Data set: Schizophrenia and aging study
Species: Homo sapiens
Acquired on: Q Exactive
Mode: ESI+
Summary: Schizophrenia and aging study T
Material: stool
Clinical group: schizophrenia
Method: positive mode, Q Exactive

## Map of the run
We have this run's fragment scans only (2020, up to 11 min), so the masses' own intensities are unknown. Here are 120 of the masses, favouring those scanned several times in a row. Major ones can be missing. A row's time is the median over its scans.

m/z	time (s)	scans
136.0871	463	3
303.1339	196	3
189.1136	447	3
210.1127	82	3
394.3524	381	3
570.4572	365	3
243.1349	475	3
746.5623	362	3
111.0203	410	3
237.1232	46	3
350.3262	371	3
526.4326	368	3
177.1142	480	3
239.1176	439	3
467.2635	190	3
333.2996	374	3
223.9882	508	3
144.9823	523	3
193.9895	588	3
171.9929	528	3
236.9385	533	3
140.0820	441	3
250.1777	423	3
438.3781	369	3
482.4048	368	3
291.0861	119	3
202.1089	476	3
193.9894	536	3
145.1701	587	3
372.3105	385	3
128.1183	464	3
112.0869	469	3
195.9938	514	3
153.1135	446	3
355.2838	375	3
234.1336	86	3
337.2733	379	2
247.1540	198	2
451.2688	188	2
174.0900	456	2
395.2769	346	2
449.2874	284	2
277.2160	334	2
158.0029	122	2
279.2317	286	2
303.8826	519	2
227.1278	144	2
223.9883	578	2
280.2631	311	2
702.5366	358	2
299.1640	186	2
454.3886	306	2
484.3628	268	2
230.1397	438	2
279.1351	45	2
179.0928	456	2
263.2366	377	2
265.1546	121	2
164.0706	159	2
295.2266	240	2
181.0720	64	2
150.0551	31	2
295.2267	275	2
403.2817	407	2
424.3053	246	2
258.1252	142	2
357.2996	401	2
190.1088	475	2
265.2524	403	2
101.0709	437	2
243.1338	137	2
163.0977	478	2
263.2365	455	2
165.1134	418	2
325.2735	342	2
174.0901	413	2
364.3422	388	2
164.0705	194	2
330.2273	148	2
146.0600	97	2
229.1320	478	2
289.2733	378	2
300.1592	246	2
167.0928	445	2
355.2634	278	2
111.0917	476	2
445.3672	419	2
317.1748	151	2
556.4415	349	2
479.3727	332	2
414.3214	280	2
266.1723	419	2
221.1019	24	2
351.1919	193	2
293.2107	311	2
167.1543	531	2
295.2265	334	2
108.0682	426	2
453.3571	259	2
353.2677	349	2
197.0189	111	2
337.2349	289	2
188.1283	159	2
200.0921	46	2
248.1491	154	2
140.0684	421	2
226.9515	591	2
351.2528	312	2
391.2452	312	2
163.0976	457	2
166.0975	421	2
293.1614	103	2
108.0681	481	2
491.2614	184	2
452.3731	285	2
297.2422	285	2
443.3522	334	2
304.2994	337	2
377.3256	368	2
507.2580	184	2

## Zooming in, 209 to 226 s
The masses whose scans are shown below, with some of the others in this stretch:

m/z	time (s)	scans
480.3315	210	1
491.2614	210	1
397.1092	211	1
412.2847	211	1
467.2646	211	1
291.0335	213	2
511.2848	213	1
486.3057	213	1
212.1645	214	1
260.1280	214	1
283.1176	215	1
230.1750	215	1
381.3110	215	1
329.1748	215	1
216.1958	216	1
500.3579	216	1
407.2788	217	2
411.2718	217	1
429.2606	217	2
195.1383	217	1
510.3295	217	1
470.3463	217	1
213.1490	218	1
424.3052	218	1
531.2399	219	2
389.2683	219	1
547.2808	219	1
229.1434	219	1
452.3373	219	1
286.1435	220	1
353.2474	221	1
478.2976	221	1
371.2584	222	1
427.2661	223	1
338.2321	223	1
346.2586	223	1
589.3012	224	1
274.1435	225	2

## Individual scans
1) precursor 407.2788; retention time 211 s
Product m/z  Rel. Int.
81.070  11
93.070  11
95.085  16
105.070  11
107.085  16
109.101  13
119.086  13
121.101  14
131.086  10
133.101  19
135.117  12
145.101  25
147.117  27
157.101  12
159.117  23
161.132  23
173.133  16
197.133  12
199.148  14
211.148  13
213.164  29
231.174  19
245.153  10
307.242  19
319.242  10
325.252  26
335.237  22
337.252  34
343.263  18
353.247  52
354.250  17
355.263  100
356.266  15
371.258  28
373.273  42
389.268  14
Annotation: Ion formula C24H39O5+; adduct and structure open.
Peaks: 389.268 C24H37O4+ (H2O lost) | 371.258 C24H35O3+ (2 H2O lost) | 353.247 C24H33O2+ (3 H2O lost) | 343.263 C23H35O2+ (CH2O2 + H2O lost) | 335.237 C24H31O+ | 325.252 C23H33O+ | 307.242 C23H31+ | 245.153 C16H21O2+ | 231.174 C16H23O+ | 213.164 C16H21+ | 211.148 C16H19+ | 199.148 C15H19+ | 197.133 C15H17+ | 173.133 C13H17+ | 161.132 C12H17+ | 159.117 C12H15+ | 157.101 C12H13+ | 147.117 C11H15+ | 145.101 C11H13+ | 135.117 C10H15+ | 133.101 C10H13+ | 131.086 C10H11+ | 121.101 C9H13+ | 119.086 C9H11+ | 109.101 C8H13+ | 107.085 C8H11+ | 105.070 C8H9+ | 95.085 C7H11+ | 93.070 C7H9+ | 81.070 C6H9+

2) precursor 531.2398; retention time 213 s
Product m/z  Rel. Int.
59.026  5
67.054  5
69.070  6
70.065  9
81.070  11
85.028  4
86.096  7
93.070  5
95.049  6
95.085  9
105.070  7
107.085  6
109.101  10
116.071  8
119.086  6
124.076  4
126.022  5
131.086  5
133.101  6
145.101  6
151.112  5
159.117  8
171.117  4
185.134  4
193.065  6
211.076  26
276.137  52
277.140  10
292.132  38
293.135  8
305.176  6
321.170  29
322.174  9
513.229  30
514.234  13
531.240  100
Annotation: Precursor loses H2O to 513.229. Fragments with one fitting formula: 171.117 C13H15+, 159.117 C12H15+, 151.112 C10H15O+, 145.101 C11H13+, 133.101 C10H13+, 131.086 C10H11+, 124.076 C7H10NO+, 119.086 C9H11+, 116.071 C5H10NO2+, 109.101 C8H13+, 107.085 C8H11+, 105.070 C8H9+, 95.085 C7H11+, 95.049 C6H7O+, 93.070 C7H9+, 86.096 C5H12N+, 85.028 C4H5O2+, 81.070 C6H9+, 70.065 C4H8N+, 69.070 C5H9+, 67.054 C5H7+. Often a marker: 70.065 (proline immonium); isomers are possible.

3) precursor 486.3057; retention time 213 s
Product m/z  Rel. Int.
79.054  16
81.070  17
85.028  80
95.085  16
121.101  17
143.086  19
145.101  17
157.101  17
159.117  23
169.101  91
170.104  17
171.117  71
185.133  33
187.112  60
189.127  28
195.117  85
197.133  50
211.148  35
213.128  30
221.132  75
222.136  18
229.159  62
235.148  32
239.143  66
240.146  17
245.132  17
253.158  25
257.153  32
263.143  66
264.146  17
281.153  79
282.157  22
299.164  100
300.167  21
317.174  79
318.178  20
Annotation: Likely formula C25H40O8 ([M+NH4]+, ion C25H44NO8+).
Peaks: 263.143 C19H19O+ | 257.153 C17H21O2+ | 253.158 C18H21O+ | 245.132 C19H17+ | 239.143 C17H19O+ | 235.148 C18H19+ | 229.159 C16H21O+ | 221.132 C17H17+ | 213.128 C15H17O+ | 211.148 C16H19+ | 197.133 C15H17+ | 195.117 C15H15+ | 189.127 C13H17O+ | 187.112 C13H15O+ | 185.133 C14H17+ | 171.117 C13H15+ | 169.101 C13H13+ | 159.117 C12H15+ | 157.101 C12H13+ | 145.101 C11H13+ | 143.086 C11H11+ | 121.101 C9H13+ | 95.085 C7H11+ | 85.028 C4H5O2+ | 81.070 C6H9+ | 79.054 C6H7+

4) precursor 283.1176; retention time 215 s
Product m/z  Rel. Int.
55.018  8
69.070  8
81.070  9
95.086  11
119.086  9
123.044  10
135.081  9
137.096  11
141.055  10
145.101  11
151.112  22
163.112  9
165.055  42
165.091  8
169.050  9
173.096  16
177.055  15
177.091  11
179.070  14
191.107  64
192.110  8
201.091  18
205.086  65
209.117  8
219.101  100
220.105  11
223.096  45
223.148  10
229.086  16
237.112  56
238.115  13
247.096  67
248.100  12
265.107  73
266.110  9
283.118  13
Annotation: Likely formula C14H18O6 ([M+H]+, ion C14H19O6+).
Peaks: 283.118 C14H19O6+ (precursor) | 265.107 C14H17O5+ (H2O lost) | 247.096 C14H15O4+ (2 H2O lost) | 237.112 C13H17O4+ (CH2O2 lost) | 229.086 C14H13O3+ (3 H2O lost) | 223.096 C12H15O4+ (C2H4O2 lost) | 219.101 C13H15O3+ (CH2O2 + H2O lost) | 209.117 C12H17O3+ (C2H2O3 lost) | 205.086 C12H13O3+ (C2H6O3 lost) | 201.091 C13H13O2+ | 191.107 C12H15O2+ (C2H4O4 lost) | 179.070 C10H11O3+ | 177.091 C11H13O2+ | 177.055 C10H9O3+ | 173.096 C12H13O+ | 169.050 C8H9O4+ | 165.091 C10H13O2+ | 165.055 C9H9O3+ | 163.112 C11H15O+ | 151.112 C10H15O+ | 145.101 C11H13+ | 141.055 C7H9O3+ | 137.096 C9H13O+ | 135.081 C9H11O+ | 123.044 C7H7O2+ | 119.086 C9H11+ | 95.086 C7H11+ | 81.070 C6H9+ | 69.070 C5H9+ | 55.018 C3H3O+

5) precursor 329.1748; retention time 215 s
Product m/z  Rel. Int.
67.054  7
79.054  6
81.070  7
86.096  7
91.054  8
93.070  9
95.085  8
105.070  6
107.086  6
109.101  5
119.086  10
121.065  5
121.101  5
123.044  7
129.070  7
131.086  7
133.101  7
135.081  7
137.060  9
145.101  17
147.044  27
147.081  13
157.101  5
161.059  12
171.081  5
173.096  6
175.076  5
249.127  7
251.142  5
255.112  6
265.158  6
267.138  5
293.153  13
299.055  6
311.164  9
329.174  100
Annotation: Level 4: C20H25O4+.
Peaks: 329.174 C20H25O4+ (precursor) | 311.164 C20H23O3+ (H2O lost) | 293.153 C20H21O2+ (2 H2O lost) | 267.138 C18H19O2+ (C2H6O2 lost) | 265.158 C19H21O+ (CH2O2 + H2O lost) | 251.142 C18H19O+ (C2H6O3 lost) | 249.127 C18H17O+ | 175.076 C11H11O2+ | 173.096 C12H13O+ | 171.081 C12H11O+ | 161.059 C10H9O2+ | 157.101 C12H13+ | 147.081 C10H11O+ | 147.044 C9H7O2+ | 145.101 C11H13+ | 137.060 C8H9O2+ | 135.081 C9H11O+ | 133.101 C10H13+ | 131.086 C10H11+ | 129.070 C10H9+ | 123.044 C7H7O2+ | 121.101 C9H13+ | 121.065 C8H9O+ | 119.086 C9H11+ | 109.101 C8H13+ | 107.086 C8H11+ | 105.070 C8H9+ | 95.085 C7H11+ | 93.070 C7H9+ | 91.054 C7H7+ | 81.070 C6H9+ | 79.054 C6H7+ | 67.054 C5H7+

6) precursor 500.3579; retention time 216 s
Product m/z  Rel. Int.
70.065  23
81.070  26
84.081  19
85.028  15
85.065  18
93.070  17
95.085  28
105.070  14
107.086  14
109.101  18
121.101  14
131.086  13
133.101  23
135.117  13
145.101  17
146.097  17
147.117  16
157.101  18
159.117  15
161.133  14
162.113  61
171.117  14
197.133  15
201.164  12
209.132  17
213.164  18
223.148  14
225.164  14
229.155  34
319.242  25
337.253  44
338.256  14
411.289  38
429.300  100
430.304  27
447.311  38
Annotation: Ion formula probably C27H50NO7+.
Peaks: 447.311 C27H43O5+ (2 H2O + NH3 lost) | 429.300 C27H41O4+ | 411.289 C27H39O3+ | 337.253 C24H33O+ | 225.164 C17H21+ | 223.148 C17H19+ | 213.164 C16H21+ | 209.132 C16H17+ | 201.164 C15H21+ | 197.133 C15H17+ | 171.117 C13H15+ | 162.113 C7H16NO3+ | 161.133 C12H17+ | 159.117 C12H15+ | 157.101 C12H13+ | 147.117 C11H15+ | 145.101 C11H13+ | 135.117 C10H15+ | 133.101 C10H13+ | 131.086 C10H11+ | 121.101 C9H13+ | 109.101 C8H13+ | 107.086 C8H11+ | 105.070 C8H9+ | 95.085 C7H11+ | 93.070 C7H9+ | 85.065 C5H9O+ | 85.028 C4H5O2+ | 81.070 C6H9+

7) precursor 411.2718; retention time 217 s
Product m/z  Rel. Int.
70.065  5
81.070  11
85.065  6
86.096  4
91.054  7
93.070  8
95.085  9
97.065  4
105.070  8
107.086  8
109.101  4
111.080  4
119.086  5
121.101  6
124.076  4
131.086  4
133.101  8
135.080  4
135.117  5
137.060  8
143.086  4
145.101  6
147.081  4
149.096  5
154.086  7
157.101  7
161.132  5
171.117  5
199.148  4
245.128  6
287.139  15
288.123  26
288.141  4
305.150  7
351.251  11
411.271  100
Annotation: Precursor loses C2H4O2 to 351.251. Fragments with one fitting formula: 171.117 C13H15+, 161.132 C12H17+, 157.101 C12H13+, 154.086 C8H12NO2+, 149.096 C10H13O+, 145.101 C11H13+, 143.086 C11H11+, 137.060 C8H9O2+, 135.117 C10H15+, 135.080 C9H11O+, 133.101 C10H13+, 131.086 C10H11+, 124.076 C7H10NO+, 121.101 C9H13+, 119.086 C9H11+, 111.080 C7H11O+, 109.101 C8H13+, 107.086 C8H11+, 105.070 C8H9+, 97.065 C6H9O+, 95.085 C7H11+, 93.070 C7H9+, 91.054 C7H7+, 86.096 C5H12N+, 85.065 C5H9O+, 81.070 C6H9+, 70.065 C4H8N+. Often a marker: 91.054 (benzyl or tropylium), 86.096 (leucine or isoleucine immonium), 70.065 (proline immonium); isomers are possible.

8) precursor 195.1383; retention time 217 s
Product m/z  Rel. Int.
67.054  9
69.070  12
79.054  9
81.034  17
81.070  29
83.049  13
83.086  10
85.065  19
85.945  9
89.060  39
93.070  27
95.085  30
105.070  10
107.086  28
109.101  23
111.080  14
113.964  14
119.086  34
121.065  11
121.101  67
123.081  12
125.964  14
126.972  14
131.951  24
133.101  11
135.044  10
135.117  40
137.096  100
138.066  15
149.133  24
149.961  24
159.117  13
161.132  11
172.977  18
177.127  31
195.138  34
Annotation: Ion formula C12H19O2+; adduct and structure open.
Peaks: 195.138 C12H19O2+ (precursor) | 177.127 C12H17O+ (H2O lost) | 159.117 C12H15+ (2 H2O lost) | 149.133 C11H17+ (CH2O2 lost) | 137.096 C9H13O+ (C3H6O lost) | 135.117 C10H15+ (C2H4O2 lost) | 133.101 C10H13+ (C2H6O2 lost) | 123.081 C8H11O+ (C4H8O lost) | 121.101 C9H13+ (C3H6O2 lost) | 121.065 C8H9O+ (C4H10O lost) | 119.086 C9H11+ (C3H8O2 lost) | 111.080 C7H11O+ (C5H8O lost) | 109.101 C8H13+ (C4H6O2 lost) | 107.086 C8H11+ (C4H8O2 lost) | 105.070 C8H9+ (C4H10O2 lost) | 95.085 C7H11+ | 93.070 C7H9+ | 85.065 C5H9O+ | 83.086 C6H11+ | 83.049 C5H7O+ | 81.070 C6H9+ | 81.034 C5H5O+ | 79.054 C6H7+ | 69.070 C5H9+ | 67.054 C5H7+

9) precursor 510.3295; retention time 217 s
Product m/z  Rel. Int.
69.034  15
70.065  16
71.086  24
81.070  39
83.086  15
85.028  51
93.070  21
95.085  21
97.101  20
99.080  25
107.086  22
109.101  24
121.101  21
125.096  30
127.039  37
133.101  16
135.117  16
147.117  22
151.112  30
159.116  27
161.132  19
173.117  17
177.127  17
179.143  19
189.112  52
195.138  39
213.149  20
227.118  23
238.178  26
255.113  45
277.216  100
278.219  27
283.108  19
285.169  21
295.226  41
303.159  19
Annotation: Fragments with one fitting formula: 173.117 C9H17O3+, 161.132 C12H17+, 151.112 C10H15O+, 147.117 C11H15+, 135.117 C10H15+, 133.101 C10H13+, 127.039 C6H7O3+, 125.096 C8H13O+, 121.101 C9H13+, 109.101 C8H13+, 107.086 C8H11+, 99.080 C6H11O+, 97.101 C7H13+, 95.085 C7H11+, 93.070 C7H9+, 85.028 C4H5O2+, 83.086 C6H11+, 81.070 C6H9+, 71.086 C5H11+, 70.065 C4H8N+, 69.034 C4H5O+. Often a marker: 70.065 (proline immonium); isomers are possible.

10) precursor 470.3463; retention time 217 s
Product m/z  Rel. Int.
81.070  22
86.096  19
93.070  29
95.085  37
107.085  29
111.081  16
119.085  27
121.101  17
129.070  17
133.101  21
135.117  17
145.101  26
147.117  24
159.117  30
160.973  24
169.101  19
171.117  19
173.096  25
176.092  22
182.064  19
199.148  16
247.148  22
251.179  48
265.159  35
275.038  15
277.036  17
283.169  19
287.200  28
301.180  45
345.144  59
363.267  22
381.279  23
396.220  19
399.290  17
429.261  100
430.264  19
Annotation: Ion formula probably C26H48NO6+. This scan alone may not settle the call.
Peaks: 399.290 C26H39O3+ | 381.279 C26H37O2+ | 251.179 C19H23+ | 247.148 C19H19+ | 199.148 C15H19+ | 176.092 C7H14NO4+ | 173.096 C12H13O+ | 171.117 C13H15+ | 169.101 C13H13+ | 159.117 C12H15+ | 147.117 C11H15+ | 145.101 C11H13+ | 135.117 C10H15+ | 133.101 C10H13+ | 129.070 C10H9+ | 121.101 C9H13+ | 119.085 C9H11+ | 111.081 C7H11O+ | 107.085 C8H11+ | 95.085 C7H11+ | 93.070 C7H9+ | 81.070 C6H9+

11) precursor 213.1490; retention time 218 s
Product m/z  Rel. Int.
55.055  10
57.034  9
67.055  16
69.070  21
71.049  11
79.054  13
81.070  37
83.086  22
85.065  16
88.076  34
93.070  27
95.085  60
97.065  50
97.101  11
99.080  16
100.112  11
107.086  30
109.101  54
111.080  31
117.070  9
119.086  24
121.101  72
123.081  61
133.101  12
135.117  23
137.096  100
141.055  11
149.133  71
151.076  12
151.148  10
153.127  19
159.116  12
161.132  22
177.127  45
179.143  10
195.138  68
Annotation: Likely formula C12H20O3 ([M+H]+, ion C12H21O3+).
Peaks: 195.138 C12H19O2+ (H2O lost) | 177.127 C12H17O+ (2 H2O lost) | 159.116 C12H15+ (3 H2O lost) | 153.127 C10H17O+ (C2H4O2 lost) | 151.148 C11H19+ (CH2O3 lost) | 151.076 C9H11O2+ | 149.133 C11H17+ (CH2O2 + H2O lost) | 141.055 C7H9O3+ (C5H12 lost) | 137.096 C9H13O+ (C3H8O2 lost) | 135.117 C10H15+ (C2H6O3 lost) | 133.101 C10H13+ | 123.081 C8H11O+ (C4H10O2 lost) | 121.101 C9H13+ (C3H8O3 lost) | 119.086 C9H11+ | 117.070 C9H9+ | 111.080 C7H11O+ | 109.101 C8H13+ | 107.086 C8H11+ | 99.080 C6H11O+ | 97.101 C7H13+ | 97.065 C6H9O+ | 95.085 C7H11+ | 93.070 C7H9+ | 85.065 C5H9O+ | 83.086 C6H11+ | 81.070 C6H9+ | 79.054 C6H7+ | 71.049 C4H7O+ | 69.070 C5H9+ | 67.055 C5H7+ | 57.034 C3H5O+ | 55.055 C4H7+

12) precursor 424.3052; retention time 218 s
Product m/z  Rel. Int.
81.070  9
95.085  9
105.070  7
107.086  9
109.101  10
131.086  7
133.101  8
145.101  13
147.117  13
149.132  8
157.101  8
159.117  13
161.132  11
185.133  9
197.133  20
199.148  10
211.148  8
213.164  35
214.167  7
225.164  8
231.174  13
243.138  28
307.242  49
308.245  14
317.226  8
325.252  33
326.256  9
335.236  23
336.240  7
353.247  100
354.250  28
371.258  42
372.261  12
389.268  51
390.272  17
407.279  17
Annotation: [M+NH4]+ of C24H38O5, probably 3-alpha-7-beta-12-keto, CC(CCC(=O)O)C1CCC2C3C(O)CC4CC(O)CCC4(C)C3CC(=O)C12C. Likely class: Steroids and steroid derivatives.
Candidates for C24H38O5 [M+NH4]+, with the chance of each: 3-alpha-7-beta-12-keto, CC(CCC(=O)O)C1CCC2C3C(O)CC4CC(O)CCC4(C)C3CC(=O)C12C, p=79% | not listed, p=21%
Peaks: 407.279 C24H39O5+ (NH3 lost) | 389.268 C24H37O4+ (H2O + NH3 lost) | 371.258 C24H35O3+ (2 H2O + NH3 lost) | 353.247 C24H33O2+ | 335.236 C24H31O+ | 325.252 C23H33O+ | 307.242 C23H31+ | 231.174 C16H23O+ | 225.164 C17H21+ | 213.164 C16H21+ | 211.148 C16H19+ | 199.148 C15H19+ | 197.133 C15H17+ | 185.133 C14H17+ | 161.132 C12H17+ | 159.117 C12H15+ | 157.101 C12H13+ | 149.132 C11H17+ | 147.117 C11H15+ | 145.101 C11H13+ | 133.101 C10H13+ | 131.086 C10H11+ | 109.101 C8H13+ | 107.086 C8H11+ | 105.070 C8H9+ | 95.085 C7H11+ | 81.070 C6H9+

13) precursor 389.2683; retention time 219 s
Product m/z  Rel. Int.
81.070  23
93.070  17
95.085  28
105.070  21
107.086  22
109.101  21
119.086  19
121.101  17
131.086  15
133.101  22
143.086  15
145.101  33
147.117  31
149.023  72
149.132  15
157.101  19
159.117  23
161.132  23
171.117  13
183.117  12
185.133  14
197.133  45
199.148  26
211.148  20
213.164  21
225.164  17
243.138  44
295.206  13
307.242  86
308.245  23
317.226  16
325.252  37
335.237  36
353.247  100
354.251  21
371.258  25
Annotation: Appears at about the same time as scan 12, and the two masses fit one molecule, C24H38O5, as [M+NH4]+ there and [M+H-H2O]+ here. The ion is then C24H37O4+.
Peaks: 371.258 C24H35O3+ (H2O lost) | 353.247 C24H33O2+ (2 H2O lost) | 335.237 C24H31O+ (3 H2O lost) | 325.252 C23H33O+ (CH2O2 + H2O lost) | 317.226 C24H29+ | 307.242 C23H31+ | 295.206 C21H27O+ | 243.138 C16H19O2+ | 225.164 C17H21+ | 213.164 C16H21+ | 211.148 C16H19+ | 199.148 C15H19+ | 197.133 C15H17+ | 185.133 C14H17+ | 183.117 C14H15+ | 171.117 C13H15+ | 161.132 C12H17+ | 159.117 C12H15+ | 157.101 C12H13+ | 149.132 C11H17+ | 149.023 C8H5O3+ | 147.117 C11H15+ | 145.101 C11H13+ | 143.086 C11H11+ | 133.101 C10H13+ | 131.086 C10H11+ | 121.101 C9H13+ | 119.086 C9H11+ | 109.101 C8H13+ | 107.086 C8H11+ | 105.070 C8H9+ | 95.085 C7H11+ | 93.070 C7H9+ | 81.070 C6H9+

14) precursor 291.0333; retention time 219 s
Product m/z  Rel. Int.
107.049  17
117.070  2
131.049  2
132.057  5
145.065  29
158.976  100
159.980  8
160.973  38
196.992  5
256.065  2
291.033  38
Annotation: Ion formula probably C16H13Cl2O+.
Peaks: 291.033 C16H13Cl2O+ (precursor) | 196.992 C10H7Cl2+ (C6H6O lost) | 158.976 C7H5Cl2+ | 145.065 C10H9O+ | 107.049 C7H7O+

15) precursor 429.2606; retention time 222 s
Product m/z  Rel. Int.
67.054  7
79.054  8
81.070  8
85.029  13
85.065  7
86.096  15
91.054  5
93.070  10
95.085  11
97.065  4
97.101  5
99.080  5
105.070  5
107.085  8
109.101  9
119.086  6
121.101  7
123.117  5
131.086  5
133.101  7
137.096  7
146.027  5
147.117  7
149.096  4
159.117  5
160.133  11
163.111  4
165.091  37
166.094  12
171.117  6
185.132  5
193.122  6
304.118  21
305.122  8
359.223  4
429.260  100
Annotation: Appears at about the same time as scan 12, and together they fit one molecule, C24H38O5, as [M+NH4]+ there and [M+Na]+ here. Without that clue: Fragments with one fitting formula: 171.117 C13H15+, 165.091 C10H13O2+, 163.111 C11H15O+, 160.133 C8H18NO2+, 159.117 C12H15+, 149.096 C10H13O+, 147.117 C11H15+, 137.096 C9H13O+, 133.101 C10H13+, 131.086 C10H11+, 123.117 C9H15+, 121.101 C9H13+, 119.086 C9H11+, 109.101 C8H13+, 107.085 C8H11+, 105.070 C8H9+, 99.080 C6H11O+, 97.101 C7H13+, 97.065 C6H9O+, 95.085 C7H11+, 93.070 C7H9+, 91.054 C7H7+, 86.096 C5H12N+, 85.065 C5H9O+, 85.029 C4H5O2+, 81.070 C6H9+, 79.054 C6H7+, 67.054 C5H7+. Often a marker: 86.096 (leucine or isoleucine immonium); isomers are possible.

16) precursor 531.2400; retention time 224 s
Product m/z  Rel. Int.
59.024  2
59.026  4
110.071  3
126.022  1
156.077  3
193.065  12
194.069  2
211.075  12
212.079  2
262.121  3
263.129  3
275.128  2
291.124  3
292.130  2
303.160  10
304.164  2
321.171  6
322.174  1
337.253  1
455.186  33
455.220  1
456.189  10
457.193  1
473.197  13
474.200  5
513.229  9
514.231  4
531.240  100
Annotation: Precursor loses H2O to 513.229. Fragments with one fitting formula: 156.077 C6H10N3O2+, 110.071 C5H8N3+.

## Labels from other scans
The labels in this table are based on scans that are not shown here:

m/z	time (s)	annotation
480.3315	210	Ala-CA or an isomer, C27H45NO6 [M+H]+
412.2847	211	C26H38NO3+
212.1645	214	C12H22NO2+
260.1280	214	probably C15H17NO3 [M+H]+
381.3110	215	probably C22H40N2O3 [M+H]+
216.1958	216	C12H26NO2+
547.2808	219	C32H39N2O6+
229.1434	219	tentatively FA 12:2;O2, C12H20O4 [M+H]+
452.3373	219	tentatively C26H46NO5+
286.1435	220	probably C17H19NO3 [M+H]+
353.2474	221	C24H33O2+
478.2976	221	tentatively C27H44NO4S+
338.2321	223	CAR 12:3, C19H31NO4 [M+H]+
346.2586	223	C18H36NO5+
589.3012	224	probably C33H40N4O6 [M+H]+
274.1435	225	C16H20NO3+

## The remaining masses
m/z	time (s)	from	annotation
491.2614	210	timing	probably [M+Na]+ of the molecule that gives 486.3057 (C25H40O8)
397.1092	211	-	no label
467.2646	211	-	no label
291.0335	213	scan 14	tentatively C16H13Cl2O+
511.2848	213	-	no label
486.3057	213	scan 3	probably C25H40O8 [M+NH4]+
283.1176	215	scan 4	probably C14H18O6 [M+H]+
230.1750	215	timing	probably [M+NH4]+ of the molecule that gives 213.1490 (C12H20O3)
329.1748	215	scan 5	C20H25O4+
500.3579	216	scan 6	tentatively C27H50NO7+
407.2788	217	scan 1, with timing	probably [M+H]+ of the molecule that gives 424.3052 (likely 3-alpha-7-beta-12-keto)
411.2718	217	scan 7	no label
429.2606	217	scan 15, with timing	probably [M+Na]+ of the molecule that gives 424.3052 (likely 3-alpha-7-beta-12-keto)
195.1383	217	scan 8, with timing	probably [M+H-H2O]+ of the molecule that gives 213.1490 (C12H20O3)
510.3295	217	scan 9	no label
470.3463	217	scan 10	tentatively C26H48NO6+
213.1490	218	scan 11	probably C12H20O3 [M+H]+
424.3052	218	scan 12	likely 3-alpha-7-beta-12-keto, C24H38O5 [M+NH4]+
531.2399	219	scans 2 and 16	no label
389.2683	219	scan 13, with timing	probably [M+H-H2O]+ of the molecule that gives 424.3052 (likely 3-alpha-7-beta-12-keto)
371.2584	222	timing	probably [M+H-2H2O]+ of the molecule that gives 424.3052 (likely 3-alpha-7-beta-12-keto)
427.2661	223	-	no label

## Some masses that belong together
- At 213 s, 2 masses probably come from one molecule, C25H40O8: 486.3057 [M+NH4]+ and 491.2614 [M+Na]+.
- At 218 s, 3 masses probably come from one molecule, C12H20O3: 213.1490 [M+H]+, 230.1750 [M+NH4]+ and 195.1383 [M+H-H2O]+.
- At 218 s, 5 masses probably come from one molecule, likely 3-alpha-7-beta-12-keto (C24H38O5): 424.3052 [M+NH4]+, 407.2788 [M+H]+, 429.2606 [M+Na]+, 389.2683 [M+H-H2O]+ and 371.2584 [M+H-2H2O]+.